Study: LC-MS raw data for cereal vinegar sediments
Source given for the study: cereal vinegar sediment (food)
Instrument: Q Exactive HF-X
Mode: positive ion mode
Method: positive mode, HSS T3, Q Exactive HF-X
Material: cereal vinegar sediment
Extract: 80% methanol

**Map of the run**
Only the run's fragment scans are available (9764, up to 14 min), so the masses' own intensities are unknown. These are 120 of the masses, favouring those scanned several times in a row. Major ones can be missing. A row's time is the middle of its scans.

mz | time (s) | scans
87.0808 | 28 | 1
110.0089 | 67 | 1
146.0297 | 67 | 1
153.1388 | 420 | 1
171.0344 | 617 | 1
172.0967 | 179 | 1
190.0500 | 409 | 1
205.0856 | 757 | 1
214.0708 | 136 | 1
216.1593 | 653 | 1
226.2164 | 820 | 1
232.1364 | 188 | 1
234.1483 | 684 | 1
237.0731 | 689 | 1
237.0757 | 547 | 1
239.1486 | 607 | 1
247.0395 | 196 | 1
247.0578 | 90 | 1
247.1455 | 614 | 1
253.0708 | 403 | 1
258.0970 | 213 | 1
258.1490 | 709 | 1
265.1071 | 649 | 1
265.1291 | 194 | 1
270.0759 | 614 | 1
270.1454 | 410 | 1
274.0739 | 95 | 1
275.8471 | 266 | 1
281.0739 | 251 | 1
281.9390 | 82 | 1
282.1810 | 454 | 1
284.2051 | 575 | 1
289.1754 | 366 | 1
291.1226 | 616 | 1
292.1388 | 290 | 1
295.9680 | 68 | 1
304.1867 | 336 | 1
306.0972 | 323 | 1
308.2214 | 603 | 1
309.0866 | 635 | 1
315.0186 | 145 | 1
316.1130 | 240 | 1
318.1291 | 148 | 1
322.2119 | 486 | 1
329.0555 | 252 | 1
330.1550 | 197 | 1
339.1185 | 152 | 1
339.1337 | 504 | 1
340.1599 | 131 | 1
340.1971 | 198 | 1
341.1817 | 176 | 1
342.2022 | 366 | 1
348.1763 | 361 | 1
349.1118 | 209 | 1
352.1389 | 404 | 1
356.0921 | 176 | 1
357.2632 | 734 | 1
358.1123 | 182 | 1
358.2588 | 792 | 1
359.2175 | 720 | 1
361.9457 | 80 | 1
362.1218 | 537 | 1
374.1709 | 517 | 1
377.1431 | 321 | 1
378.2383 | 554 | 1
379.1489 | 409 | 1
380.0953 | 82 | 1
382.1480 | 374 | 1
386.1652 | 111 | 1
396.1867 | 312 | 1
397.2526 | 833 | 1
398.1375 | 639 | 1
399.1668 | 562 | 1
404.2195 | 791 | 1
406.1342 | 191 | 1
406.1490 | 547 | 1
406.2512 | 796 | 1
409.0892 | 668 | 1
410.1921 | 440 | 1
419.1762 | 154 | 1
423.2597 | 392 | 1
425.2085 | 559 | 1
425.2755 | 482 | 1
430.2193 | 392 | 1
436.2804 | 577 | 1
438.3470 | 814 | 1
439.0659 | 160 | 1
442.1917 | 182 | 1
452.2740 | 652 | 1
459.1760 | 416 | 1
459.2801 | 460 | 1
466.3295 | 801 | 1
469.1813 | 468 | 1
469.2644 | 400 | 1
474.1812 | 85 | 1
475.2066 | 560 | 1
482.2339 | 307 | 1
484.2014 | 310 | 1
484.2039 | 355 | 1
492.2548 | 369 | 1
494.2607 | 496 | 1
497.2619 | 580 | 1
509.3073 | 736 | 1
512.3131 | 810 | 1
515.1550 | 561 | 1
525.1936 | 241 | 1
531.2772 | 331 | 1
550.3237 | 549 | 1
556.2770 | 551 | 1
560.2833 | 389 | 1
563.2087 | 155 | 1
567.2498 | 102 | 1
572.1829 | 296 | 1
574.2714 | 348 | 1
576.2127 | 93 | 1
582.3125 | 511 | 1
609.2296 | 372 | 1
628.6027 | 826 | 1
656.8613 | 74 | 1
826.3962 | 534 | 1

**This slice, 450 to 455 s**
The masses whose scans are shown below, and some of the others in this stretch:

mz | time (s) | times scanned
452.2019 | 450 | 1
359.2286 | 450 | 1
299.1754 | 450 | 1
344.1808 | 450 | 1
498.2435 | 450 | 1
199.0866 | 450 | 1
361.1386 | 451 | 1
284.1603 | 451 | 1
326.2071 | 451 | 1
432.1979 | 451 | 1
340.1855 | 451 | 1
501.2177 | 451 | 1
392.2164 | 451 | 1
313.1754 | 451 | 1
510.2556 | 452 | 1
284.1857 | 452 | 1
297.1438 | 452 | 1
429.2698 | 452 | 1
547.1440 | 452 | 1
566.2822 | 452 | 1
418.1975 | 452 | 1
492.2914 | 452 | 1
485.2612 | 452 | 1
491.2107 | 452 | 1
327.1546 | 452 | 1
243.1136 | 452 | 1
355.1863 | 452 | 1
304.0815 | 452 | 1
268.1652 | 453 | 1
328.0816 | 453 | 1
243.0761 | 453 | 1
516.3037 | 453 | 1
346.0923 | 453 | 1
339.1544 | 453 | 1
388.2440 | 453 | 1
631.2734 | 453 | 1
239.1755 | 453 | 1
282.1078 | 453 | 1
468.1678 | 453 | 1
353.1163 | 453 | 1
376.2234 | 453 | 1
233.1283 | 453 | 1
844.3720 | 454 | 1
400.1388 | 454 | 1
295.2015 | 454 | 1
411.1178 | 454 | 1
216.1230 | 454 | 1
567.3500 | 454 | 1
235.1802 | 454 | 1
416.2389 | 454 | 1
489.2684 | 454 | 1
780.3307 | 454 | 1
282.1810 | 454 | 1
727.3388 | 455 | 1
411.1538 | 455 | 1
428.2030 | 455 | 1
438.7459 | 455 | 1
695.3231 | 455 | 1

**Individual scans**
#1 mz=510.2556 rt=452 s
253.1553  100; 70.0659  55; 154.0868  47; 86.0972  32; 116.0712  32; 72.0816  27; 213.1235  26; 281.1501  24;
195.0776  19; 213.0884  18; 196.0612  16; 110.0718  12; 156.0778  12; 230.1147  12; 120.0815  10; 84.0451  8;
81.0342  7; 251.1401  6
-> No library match. Ranked ion formulas (unconfirmed): C23H36N5O8+, score 0.35. Small ions: 156.0778 C6H10N3O2+, 154.0868 C8H12NO2+, 120.0815 C8H10N+, 116.0712 C5H10NO2+, 110.0718 C5H8N3+, 86.0972 C5H12N+, 84.0451 C4H6NO+, 81.0342 C5H5O+, 72.0816 C4H10N+, 70.0659 C4H8N+.

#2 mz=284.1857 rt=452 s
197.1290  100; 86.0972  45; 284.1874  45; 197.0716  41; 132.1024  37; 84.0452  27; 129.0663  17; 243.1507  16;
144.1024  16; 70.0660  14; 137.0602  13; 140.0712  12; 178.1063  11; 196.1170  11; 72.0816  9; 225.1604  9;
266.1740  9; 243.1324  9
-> Best ion formula, uncertain: C15H26NO4+.

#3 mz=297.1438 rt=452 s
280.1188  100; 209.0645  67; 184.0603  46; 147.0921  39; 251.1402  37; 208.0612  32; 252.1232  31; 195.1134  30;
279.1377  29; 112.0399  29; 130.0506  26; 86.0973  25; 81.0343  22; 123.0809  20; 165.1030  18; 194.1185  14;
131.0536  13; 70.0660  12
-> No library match. No formula scored well. Precursor loses NH3 to 280.1188, CH3NO to 252.1232, CH2O2 to 251.1402, C5H8O4 to 165.1030. Small ions: 165.1030 C9H13N2O+, 147.0921 C9H11N2+, 130.0506 C5H8NO3+, 123.0809 C8H11O+, 112.0399 C5H6NO2+, 86.0973 C5H12N+, 81.0343 C5H5O+, 70.0660 C4H8N+.

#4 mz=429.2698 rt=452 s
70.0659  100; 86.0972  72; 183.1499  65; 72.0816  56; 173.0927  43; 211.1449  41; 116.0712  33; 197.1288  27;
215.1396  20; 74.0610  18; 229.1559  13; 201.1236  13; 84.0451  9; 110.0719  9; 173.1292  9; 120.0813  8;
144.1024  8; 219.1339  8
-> Best ion formula, uncertain: C20H37N4O6+. This ion alone may not settle the call.
Peak formulas, by exact mass: m/z 229.1559 C11H21N2O3+; m/z 219.1339 C9H19N2O4+; m/z 215.1396 C10H19N2O3+; m/z 211.1449 C11H19N2O2+; m/z 201.1236 C9H17N2O3+; m/z 197.1288 C10H17N2O2+; m/z 183.1499 C10H19N2O+; m/z 173.1292 C8H17N2O2+; m/z 173.0927 C7H13N2O3+; m/z 144.1024 C7H14NO2+; m/z 120.0813 C8H10N+; m/z 116.0712 C5H10NO2+; m/z 110.0719 C5H8N3+; m/z 86.0972 C5H12N+; m/z 84.0451 C4H6NO+; m/z 74.0610 C3H8NO+; m/z 72.0816 C4H10N+; m/z 70.0659 C4H8N+

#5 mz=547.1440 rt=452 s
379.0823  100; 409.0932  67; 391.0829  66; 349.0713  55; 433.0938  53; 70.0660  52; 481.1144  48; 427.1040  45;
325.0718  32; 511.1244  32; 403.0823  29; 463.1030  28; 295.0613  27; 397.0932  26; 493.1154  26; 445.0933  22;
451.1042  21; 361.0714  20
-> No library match. No formula scored well. Precursor loses 2 H2O to 511.1244, 3 H2O to 493.1154. Small ions: 70.0660 C4H8N+.

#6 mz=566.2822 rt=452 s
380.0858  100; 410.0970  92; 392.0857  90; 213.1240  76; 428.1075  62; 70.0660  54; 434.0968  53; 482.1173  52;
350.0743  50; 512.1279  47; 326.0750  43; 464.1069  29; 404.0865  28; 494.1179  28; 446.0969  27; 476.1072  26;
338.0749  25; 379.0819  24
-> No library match. No formula scored well. Small ions: 70.0660 C4H8N+.

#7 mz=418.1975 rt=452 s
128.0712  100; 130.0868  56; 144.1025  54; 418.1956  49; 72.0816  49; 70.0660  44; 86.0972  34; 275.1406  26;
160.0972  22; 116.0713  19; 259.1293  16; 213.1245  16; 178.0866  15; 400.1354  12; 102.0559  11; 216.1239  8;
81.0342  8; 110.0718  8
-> Likely formula C21H27N3O6 ([M+H]+, ion C21H28N3O6+).
Peak formulas, by exact mass: m/z 418.1956 C21H28N3O6+ (precursor); m/z 275.1406 C15H19N2O3+; m/z 259.1293 C11H19N2O5+; m/z 216.1239 C10H18NO4+; m/z 213.1245 C10H17N2O3+; m/z 178.0866 C10H12NO2+; m/z 160.0972 C7H14NO3+; m/z 144.1025 C7H14NO2+; m/z 130.0868 C6H12NO2+; m/z 128.0712 C6H10NO2+; m/z 116.0713 C5H10NO2+; m/z 110.0718 C5H8N3+; m/z 102.0559 C4H8NO2+; m/z 86.0972 C5H12N+; m/z 81.0342 C5H5O+; m/z 72.0816 C4H10N+; m/z 70.0660 C4H8N+

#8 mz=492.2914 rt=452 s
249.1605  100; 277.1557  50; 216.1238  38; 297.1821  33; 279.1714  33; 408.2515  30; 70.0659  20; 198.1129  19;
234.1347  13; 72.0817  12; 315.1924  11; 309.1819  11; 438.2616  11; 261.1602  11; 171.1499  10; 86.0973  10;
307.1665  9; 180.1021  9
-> Best ion formula, uncertain: C22H42N3O9+.
Peak formulas, by exact mass: m/z 438.2616 C22H36N3O6+; m/z 408.2515 C21H34N3O5+; m/z 315.1924 C15H27N2O5+; m/z 297.1821 C15H25N2O4+; m/z 261.1602 C15H21N2O2+; m/z 249.1605 C14H21N2O2+; m/z 234.1347 C10H20NO5+; m/z 216.1238 C10H18NO4+; m/z 198.1129 C10H16NO3+; m/z 180.1021 C10H14NO2+; m/z 171.1499 C9H19N2O+; m/z 86.0973 C5H12N+; m/z 72.0817 C4H10N+; m/z 70.0659 C4H8N+

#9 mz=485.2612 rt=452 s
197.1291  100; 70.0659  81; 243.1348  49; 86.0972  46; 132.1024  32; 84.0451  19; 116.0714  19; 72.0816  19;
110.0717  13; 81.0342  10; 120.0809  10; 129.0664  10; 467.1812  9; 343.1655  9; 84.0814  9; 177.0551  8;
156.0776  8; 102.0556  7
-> Best ion formula, uncertain: C22H37N4O8+.
Peak formulas, by exact mass: m/z 243.1348 C11H19N2O4+; m/z 197.1291 C10H17N2O2+; m/z 177.0551 C10H9O3+; m/z 156.0776 C6H10N3O2+; m/z 132.1024 C6H14NO2+; m/z 129.0664 C5H9N2O2+; m/z 120.0809 C8H10N+; m/z 116.0714 C5H10NO2+; m/z 110.0717 C5H8N3+; m/z 102.0556 C4H8NO2+; m/z 86.0972 C5H12N+; m/z 84.0814 C5H10N+; m/z 84.0451 C4H6NO+; m/z 81.0342 C5H5O+; m/z 72.0816 C4H10N+; m/z 70.0659 C4H8N+

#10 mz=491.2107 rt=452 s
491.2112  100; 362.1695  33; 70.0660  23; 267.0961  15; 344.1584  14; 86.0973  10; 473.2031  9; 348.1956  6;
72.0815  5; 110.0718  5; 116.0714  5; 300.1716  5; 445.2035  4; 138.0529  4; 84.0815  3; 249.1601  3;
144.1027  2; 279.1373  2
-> Best ion formula, uncertain: C21H32N4NaO8+. This ion alone may not settle the call.
Peak formulas, by exact mass: m/z 491.2112 C21H32N4NaO8+ (precursor); m/z 473.2031 C21H30N4NaO7+; m/z 362.1695 C16H25N3NaO5+; m/z 344.1584 C16H23N3NaO4+; m/z 300.1716 C17H22N3O2+; m/z 279.1373 C17H20NaO2+; m/z 267.0961 C10H16N2NaO5+; m/z 249.1601 C14H21N2O2+; m/z 144.1027 C7H14NO2+; m/z 138.0529 C5H9NNaO2+; m/z 116.0714 C5H10NO2+; m/z 110.0718 C5H8N3+; m/z 86.0973 C5H12N+; m/z 84.0815 C5H10N+; m/z 72.0815 C4H10N+; m/z 70.0660 C4H8N+

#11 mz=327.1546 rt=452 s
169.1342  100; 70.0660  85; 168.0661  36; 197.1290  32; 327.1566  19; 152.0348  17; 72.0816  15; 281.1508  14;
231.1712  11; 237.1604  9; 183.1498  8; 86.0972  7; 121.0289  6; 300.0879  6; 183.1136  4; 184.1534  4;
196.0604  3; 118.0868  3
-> Likely formula C15H22N2O6 ([M+H]+, ion C15H23N2O6+).
Peak formulas, by exact mass: m/z 327.1566 C15H23N2O6+ (precursor); m/z 281.1508 C14H21N2O4+; m/z 237.1604 C13H21N2O2+; m/z 197.1290 C10H17N2O2+; m/z 183.1498 C10H19N2O+; m/z 183.1136 C9H15N2O2+; m/z 169.1342 C9H17N2O+; m/z 168.0661 C8H10NO3+; m/z 152.0348 C7H6NO3+; m/z 121.0289 C7H5O2+; m/z 86.0972 C5H12N+; m/z 72.0816 C4H10N+; m/z 70.0660 C4H8N+

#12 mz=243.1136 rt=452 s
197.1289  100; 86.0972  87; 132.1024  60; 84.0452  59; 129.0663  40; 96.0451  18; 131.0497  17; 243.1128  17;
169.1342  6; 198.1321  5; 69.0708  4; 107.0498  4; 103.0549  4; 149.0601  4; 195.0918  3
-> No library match. No formula scored well. Small ions: 169.1342 C9H17N2O+, 96.0451 C5H6NO+, 86.0972 C5H12N+, 84.0452 C4H6NO+.

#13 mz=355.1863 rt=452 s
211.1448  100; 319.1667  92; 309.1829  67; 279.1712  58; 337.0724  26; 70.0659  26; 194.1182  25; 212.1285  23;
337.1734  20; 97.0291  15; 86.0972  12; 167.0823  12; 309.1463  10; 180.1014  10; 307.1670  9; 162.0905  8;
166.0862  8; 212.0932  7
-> Likely formula C17H26N2O6 ([M+H]+, ion C17H27N2O6+).
Peak formulas, by exact mass: m/z 319.1667 C17H23N2O4+; m/z 309.1829 C16H25N2O4+; m/z 309.1463 C15H21N2O5+; m/z 307.1670 C16H23N2O4+; m/z 279.1712 C15H23N2O3+; m/z 212.1285 C11H18NO3+; m/z 212.0932 C10H14NO4+; m/z 211.1448 C11H19N2O2+; m/z 194.1182 C11H16NO2+; m/z 167.0823 C8H11N2O2+; m/z 166.0862 C9H12NO2+; m/z 97.0291 C5H5O2+; m/z 86.0972 C5H12N+; m/z 70.0659 C4H8N+

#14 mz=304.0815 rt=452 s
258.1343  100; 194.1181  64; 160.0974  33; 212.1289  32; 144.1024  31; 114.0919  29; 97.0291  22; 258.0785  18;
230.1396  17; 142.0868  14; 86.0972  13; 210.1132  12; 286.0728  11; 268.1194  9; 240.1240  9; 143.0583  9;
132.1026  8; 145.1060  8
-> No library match. No formula scored well. Precursor loses H2O to 286.0728, CH2O2 to 258.0785. Small ions: 160.0974 C7H14NO3+, 144.1024 C7H14NO2+, 142.0868 C7H12NO2+, 132.1026 C6H14NO2+, 114.0919 C6H12NO+, 97.0291 C5H5O2+, 86.0972 C5H12N+.

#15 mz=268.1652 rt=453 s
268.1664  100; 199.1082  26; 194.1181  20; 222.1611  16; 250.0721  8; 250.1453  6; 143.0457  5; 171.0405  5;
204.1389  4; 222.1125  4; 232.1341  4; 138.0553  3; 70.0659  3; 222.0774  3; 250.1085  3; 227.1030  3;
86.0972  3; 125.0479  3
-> Likely formula C13H21N3O3 ([M+H]+, ion C13H22N3O3+).
Peak formulas, by exact mass: m/z 268.1664 C13H22N3O3+ (precursor); m/z 222.1611 C12H20N3O+; m/z 222.1125 C12H16NO3+; m/z 199.1082 C9H15N2O3+; m/z 194.1181 C11H16NO2+; m/z 143.0457 C5H7N2O3+; m/z 138.0553 C7H8NO2+; m/z 125.0479 C6H7NO2+•; m/z 86.0972 C5H12N+; m/z 70.0659 C4H8N+

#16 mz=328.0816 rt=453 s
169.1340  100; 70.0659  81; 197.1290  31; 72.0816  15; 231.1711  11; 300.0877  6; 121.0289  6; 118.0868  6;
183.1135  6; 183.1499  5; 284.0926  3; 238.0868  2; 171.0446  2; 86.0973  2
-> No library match. No formula scored well. Small ions: 118.0868 C5H12NO2+, 72.0816 C4H10N+, 70.0659 C4H8N+.

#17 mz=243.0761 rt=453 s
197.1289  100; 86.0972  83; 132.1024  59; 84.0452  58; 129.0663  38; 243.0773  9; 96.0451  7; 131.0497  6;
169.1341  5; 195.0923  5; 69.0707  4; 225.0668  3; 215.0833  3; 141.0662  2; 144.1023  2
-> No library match. No formula scored well. Small ions: 132.1024 C6H14NO2+, 129.0663 C5H9N2O2+, 96.0451 C5H6NO+, 86.0972 C5H12N+, 84.0452 C4H6NO+.

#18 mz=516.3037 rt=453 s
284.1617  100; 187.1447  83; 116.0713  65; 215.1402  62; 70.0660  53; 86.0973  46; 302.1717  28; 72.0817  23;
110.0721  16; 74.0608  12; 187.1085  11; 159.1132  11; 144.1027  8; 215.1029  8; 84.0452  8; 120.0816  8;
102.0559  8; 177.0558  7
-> Likely formula C23H41N5O8 ([M+H]+, ion C23H42N5O8+).
Peak formulas, by exact mass: m/z 302.1717 C13H24N3O5+; m/z 284.1617 C13H22N3O4+; m/z 215.1402 C10H19N2O3+; m/z 215.1029 C9H15N2O4+; m/z 187.1447 C9H19N2O2+; m/z 187.1085 C8H15N2O3+; m/z 177.0558 C10H9O3+; m/z 159.1132 C7H15N2O2+; m/z 144.1027 C7H14NO2+; m/z 120.0816 C8H10N+; m/z 116.0713 C5H10NO2+; m/z 110.0721 C5H8N3+; m/z 102.0559 C4H8NO2+; m/z 86.0973 C5H12N+; m/z 84.0452 C4H6NO+; m/z 74.0608 C3H8NO+; m/z 72.0817 C4H10N+; m/z 70.0660 C4H8N+

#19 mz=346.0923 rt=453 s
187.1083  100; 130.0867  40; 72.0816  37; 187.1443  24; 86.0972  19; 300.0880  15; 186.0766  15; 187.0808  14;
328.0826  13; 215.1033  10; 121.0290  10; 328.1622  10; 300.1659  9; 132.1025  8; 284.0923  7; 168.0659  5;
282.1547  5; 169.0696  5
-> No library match. No formula scored well. Precursor loses H2O to 328.0826, CH2O2 to 300.0880. Small ions: 168.0659 C8H10NO3+, 132.1025 C6H14NO2+, 130.0867 C6H12NO2+, 86.0972 C5H12N+, 72.0816 C4H10N+.

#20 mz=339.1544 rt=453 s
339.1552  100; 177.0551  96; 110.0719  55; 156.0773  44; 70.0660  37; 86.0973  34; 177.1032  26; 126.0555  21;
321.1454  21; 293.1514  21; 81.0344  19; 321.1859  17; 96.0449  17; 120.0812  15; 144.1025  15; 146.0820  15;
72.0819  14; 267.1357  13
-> Best ion formula, uncertain: C16H23N2O6+.
Peak formulas, by exact mass: m/z 339.1552 C16H23N2O6+ (precursor); m/z 321.1454 C16H21N2O5+; m/z 293.1514 C15H21N2O4+; m/z 267.1357 C13H19N2O4+; m/z 177.1032 C10H13N2O+; m/z 177.0551 C10H9O3+; m/z 146.0820 C6H12NO3+; m/z 144.1025 C7H14NO2+; m/z 126.0555 C6H8NO2+; m/z 120.0812 C8H10N+; m/z 96.0449 C5H6NO+; m/z 86.0973 C5H12N+; m/z 81.0344 C5H5O+; m/z 72.0819 C4H10N+; m/z 70.0660 C4H8N+

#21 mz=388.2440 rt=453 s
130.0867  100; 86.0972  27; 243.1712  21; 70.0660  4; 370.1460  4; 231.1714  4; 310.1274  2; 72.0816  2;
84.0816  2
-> Likely formula C18H33N3O6 ([M+H]+, ion C18H34N3O6+). Class: Carboxylic acids and derivatives.
Peak formulas, by exact mass: m/z 243.1712 C12H23N2O3+; m/z 231.1714 C11H23N2O3+; m/z 130.0867 C6H12NO2+; m/z 86.0972 C5H12N+; m/z 70.0660 C4H8N+

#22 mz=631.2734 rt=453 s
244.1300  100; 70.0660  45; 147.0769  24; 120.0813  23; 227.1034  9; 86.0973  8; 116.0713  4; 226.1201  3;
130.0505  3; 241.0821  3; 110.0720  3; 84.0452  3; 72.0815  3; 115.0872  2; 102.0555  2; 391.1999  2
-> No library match. No formula scored well. Small ions: 147.0769 C5H11N2O3+, 120.0813 C8H10N+, 86.0973 C5H12N+, 70.0660 C4H8N+.

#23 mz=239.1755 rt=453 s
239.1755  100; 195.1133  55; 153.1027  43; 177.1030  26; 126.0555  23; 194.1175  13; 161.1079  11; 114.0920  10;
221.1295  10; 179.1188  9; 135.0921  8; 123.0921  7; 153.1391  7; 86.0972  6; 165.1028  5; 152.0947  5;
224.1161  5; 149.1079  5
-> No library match. Ranked ion formulas (unconfirmed): C13H23N2O2+, score 0.42. Small ions: 165.1028 C9H13N2O+, 153.1391 C9H17N2+, 153.1027 C8H13N2O+, 149.1079 C9H13N2+, 135.0921 C8H11N2+, 126.0555 C6H8NO2+, 123.0921 C7H11N2+, 114.0920 C6H12NO+, 86.0972 C5H12N+.

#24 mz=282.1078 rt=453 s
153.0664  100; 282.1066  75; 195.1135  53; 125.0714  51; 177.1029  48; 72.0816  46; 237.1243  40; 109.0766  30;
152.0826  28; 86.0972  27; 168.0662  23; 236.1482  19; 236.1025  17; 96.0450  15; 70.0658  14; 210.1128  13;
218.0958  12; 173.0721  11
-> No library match. Ranked ion formulas (unconfirmed): C12H16N3O5+, score 0.83. The first would be C12H15N3O5 as [M+H]+. Under C12H16N3O5+: peaks explained: 210.1128 C11H16NO3+, 195.1135 C10H15N2O2+, 177.1029 C10H13N2O+, 173.0721 C10H9N2O+, 168.0662 C8H10NO3+, 153.0664 C7H9N2O2+, 152.0826 C7H10N3O+, 125.0714 C6H9N2O+, 109.0766 C6H9N2+, 96.0450 C5H6NO+, 86.0972 C5H12N+, 72.0816 C4H10N+, 70.0658 C4H8N+. Precursor loses CH2O2 to 236.1025, C5H7NO3 to 153.0664.

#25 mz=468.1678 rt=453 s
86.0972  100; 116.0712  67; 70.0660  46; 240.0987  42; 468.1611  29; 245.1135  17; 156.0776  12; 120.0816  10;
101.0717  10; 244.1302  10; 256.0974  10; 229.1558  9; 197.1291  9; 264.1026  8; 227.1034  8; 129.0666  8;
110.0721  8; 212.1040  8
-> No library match. Ranked ion formulas (unconfirmed): C21H27N5NaO4S+, score 0.18. Small ions: 156.0776 C6H10N3O2+, 129.0666 C5H9N2O2+, 120.0816 C8H10N+, 116.0712 C5H10NO2+, 110.0721 C5H8N3+, 101.0717 C4H9N2O+, 86.0972 C5H12N+, 70.0660 C4H8N+.

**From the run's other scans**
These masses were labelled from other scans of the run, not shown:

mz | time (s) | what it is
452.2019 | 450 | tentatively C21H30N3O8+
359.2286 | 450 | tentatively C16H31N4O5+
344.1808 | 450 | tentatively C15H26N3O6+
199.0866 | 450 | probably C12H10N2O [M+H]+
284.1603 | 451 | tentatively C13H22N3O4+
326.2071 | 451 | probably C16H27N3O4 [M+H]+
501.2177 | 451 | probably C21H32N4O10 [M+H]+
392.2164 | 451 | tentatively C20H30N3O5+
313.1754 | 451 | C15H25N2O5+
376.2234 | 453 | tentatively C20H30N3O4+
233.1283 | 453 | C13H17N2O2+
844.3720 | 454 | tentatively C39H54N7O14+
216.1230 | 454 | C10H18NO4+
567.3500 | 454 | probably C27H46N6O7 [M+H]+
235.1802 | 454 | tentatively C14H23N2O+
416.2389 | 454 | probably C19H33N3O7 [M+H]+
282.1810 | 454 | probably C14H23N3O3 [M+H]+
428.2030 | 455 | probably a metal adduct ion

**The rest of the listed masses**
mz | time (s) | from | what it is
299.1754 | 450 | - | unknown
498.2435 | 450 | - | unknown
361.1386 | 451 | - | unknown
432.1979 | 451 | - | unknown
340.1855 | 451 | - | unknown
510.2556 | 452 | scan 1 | unknown
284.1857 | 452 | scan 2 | tentatively C15H26NO4+
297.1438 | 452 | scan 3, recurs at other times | unknown (perhaps background, or a peak's tail)
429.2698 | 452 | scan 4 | tentatively C20H37N4O6+
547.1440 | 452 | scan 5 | unknown
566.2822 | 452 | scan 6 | unknown
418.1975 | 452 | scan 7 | probably C21H27N3O6 [M+H]+
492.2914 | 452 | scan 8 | tentatively C22H42N3O9+
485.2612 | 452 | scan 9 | tentatively C22H37N4O8+
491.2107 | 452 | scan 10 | tentatively C21H32N4NaO8+
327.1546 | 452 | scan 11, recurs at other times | probably C15H22N2O6 [M+H]+ (perhaps background, or a peak's tail)
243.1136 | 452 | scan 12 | unknown
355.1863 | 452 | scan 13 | probably C17H26N2O6 [M+H]+
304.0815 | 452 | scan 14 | unknown
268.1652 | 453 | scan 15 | probably C13H21N3O3 [M+H]+
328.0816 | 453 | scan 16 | unknown
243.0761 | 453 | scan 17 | unknown
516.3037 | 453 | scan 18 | probably C23H41N5O8 [M+H]+
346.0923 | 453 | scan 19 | unknown
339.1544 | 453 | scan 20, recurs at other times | tentatively C16H23N2O6+ (perhaps background, or a peak's tail)
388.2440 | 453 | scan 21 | probably C18H33N3O6 [M+H]+
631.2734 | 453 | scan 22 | unknown
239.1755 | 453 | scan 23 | unknown
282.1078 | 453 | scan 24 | unknown
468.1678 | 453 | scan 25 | unknown
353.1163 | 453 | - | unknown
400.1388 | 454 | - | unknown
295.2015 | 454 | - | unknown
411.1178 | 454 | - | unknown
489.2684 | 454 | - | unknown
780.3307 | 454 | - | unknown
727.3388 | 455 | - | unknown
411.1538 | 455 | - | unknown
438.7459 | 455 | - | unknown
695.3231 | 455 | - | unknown